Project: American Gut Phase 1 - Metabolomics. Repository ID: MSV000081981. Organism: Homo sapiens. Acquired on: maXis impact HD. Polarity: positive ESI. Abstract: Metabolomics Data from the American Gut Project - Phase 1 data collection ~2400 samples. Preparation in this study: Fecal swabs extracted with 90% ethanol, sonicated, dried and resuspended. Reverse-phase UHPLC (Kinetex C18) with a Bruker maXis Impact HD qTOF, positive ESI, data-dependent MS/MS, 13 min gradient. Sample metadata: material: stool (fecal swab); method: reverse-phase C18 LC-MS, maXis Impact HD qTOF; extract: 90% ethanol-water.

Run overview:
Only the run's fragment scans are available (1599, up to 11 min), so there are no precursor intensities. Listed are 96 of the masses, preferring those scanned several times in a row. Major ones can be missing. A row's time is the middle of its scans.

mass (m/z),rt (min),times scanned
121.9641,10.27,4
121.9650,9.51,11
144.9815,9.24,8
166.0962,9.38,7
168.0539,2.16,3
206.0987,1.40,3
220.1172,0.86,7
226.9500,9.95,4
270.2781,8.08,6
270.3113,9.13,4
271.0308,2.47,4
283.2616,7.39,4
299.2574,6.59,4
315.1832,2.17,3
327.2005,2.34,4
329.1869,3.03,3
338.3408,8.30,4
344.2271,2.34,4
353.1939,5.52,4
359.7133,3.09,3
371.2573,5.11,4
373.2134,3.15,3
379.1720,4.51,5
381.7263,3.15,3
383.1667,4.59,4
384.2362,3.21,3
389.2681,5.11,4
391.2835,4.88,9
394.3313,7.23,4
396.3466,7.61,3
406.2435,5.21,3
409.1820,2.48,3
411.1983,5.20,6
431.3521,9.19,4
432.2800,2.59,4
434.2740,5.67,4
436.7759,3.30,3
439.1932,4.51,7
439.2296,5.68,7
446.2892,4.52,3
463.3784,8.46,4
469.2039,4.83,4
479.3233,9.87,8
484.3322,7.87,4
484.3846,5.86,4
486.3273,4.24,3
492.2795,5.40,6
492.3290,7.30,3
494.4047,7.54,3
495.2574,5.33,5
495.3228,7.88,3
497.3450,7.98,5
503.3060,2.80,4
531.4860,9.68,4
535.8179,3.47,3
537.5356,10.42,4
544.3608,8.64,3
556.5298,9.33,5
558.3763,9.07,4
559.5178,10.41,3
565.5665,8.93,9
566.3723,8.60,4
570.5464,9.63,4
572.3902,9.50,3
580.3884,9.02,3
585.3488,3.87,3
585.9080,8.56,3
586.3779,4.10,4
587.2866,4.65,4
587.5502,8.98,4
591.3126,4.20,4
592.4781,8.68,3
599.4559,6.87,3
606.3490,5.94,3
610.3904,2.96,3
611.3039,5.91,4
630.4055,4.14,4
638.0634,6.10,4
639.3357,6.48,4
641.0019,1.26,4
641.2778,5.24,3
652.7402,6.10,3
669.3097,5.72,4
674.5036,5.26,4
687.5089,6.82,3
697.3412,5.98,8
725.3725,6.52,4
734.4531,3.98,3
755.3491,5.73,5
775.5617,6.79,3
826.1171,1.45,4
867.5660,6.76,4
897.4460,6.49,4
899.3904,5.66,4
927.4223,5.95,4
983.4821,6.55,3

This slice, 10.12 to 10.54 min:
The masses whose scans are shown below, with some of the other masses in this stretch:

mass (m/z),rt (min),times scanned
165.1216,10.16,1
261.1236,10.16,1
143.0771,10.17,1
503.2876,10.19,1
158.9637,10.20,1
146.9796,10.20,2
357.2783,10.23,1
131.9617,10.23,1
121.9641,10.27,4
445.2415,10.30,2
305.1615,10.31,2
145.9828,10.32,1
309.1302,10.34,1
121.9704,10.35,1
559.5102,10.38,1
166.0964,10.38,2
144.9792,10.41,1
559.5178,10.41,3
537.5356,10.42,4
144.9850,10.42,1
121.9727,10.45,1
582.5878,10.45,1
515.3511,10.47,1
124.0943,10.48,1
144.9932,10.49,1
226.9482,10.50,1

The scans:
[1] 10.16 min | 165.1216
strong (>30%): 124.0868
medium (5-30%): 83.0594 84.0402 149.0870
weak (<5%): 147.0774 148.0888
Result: Likely formula C9H13N3 ([M+H]+, ion C9H14N3+). What was isolated is the M+1 isotope of that ion. Confidence 0.73.

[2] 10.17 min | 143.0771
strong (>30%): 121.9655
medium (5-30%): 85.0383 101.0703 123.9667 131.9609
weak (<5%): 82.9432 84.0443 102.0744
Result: By mass alone: 85.0383 C3H5N2O+.

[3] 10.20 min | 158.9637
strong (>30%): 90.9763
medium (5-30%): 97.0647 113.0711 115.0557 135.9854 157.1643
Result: Likely salt cluster ion. A better scan would help confirm this. Confidence 0.59.

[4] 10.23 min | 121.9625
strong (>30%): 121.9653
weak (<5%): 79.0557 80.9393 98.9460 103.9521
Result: Likely inorganic or metal-containing ion. Confidence 0.80.

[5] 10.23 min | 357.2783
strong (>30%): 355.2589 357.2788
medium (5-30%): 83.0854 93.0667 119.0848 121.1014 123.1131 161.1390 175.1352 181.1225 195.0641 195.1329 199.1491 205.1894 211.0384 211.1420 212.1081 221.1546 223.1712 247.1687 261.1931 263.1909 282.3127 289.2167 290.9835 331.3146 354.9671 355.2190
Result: The ion is C24H37O2+. A better scan would help confirm this.

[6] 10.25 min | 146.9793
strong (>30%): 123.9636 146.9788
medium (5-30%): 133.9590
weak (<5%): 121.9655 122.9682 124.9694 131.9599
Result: Likely inorganic or metal-containing ion. Confidence 0.80.

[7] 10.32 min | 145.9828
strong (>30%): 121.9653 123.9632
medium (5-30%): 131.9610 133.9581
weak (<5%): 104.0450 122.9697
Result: Likely inorganic or metal-containing ion. Confidence 0.80.

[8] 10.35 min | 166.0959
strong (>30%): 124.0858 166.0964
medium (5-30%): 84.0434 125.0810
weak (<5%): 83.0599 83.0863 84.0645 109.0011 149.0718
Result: Likely formula C8H11N3O ([M+H]+, ion C8H12N3O+). Confidence 0.85.
Ranked candidates for C8H11N3O [M+H]+:
  CC(=O)Nc1ccc(C)c(N)n1 (in silico) 0.08
  CC(=O)Nc1cc(C)cc(N)n1 (in silico) 0.04
  CC(=O)Nc1nc(N)ccc1C (in silico) 0.03
  something else 0.85
Fragment ions:
  166.0964 C8H12N3O+ (precursor)
  124.0858 C6H10N3+ (loss of C2H2O)
  84.0434 C4H6NO+ (loss of C4H6N2)
  83.0599 C4H7N2+ (loss of C4H5NO)

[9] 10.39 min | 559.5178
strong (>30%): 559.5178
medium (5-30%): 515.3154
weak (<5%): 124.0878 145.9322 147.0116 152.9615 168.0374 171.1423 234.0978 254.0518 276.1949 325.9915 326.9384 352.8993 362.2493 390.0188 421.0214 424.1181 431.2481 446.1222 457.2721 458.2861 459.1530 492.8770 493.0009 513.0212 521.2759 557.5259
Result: Tentative composition C34H68N2NaO2+. Another ion of the same compound would help confirm this.

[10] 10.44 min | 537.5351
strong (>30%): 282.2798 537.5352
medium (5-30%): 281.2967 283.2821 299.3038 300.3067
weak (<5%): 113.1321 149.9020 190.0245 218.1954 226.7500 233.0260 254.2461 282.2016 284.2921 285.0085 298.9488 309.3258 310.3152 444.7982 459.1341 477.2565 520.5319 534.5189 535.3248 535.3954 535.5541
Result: The ion is C34H69N2O2+. A better scan would help confirm this.

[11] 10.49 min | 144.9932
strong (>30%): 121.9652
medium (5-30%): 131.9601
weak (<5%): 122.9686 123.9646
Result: Likely inorganic or metal-containing ion. Confidence 0.80.

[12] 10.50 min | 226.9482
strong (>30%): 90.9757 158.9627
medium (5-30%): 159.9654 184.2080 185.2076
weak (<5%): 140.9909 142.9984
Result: Likely inorganic or metal-containing ion. A better scan would help confirm this. Confidence 0.78.

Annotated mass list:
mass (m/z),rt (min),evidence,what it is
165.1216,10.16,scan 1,perhaps an isotope peak of C9H14N3+
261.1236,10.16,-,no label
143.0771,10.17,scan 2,no label
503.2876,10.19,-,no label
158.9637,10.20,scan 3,probably a salt cluster ion
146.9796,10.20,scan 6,probably an inorganic or metal-containing ion
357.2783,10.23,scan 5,probably C24H37O2+
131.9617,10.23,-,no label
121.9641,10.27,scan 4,probably an inorganic or metal-containing ion
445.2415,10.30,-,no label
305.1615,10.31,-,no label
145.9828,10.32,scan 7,probably an inorganic or metal-containing ion
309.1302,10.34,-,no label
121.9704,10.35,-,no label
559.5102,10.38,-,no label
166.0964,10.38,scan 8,probably C8H11N3O [M+H]+
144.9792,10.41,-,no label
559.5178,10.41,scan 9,tentatively C34H68N2NaO2+
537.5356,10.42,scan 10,probably C34H69N2O2+
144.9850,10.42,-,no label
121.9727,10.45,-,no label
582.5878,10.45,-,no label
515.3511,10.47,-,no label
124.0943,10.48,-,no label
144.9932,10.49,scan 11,probably an inorganic or metal-containing ion
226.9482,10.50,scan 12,probably an inorganic or metal-containing ion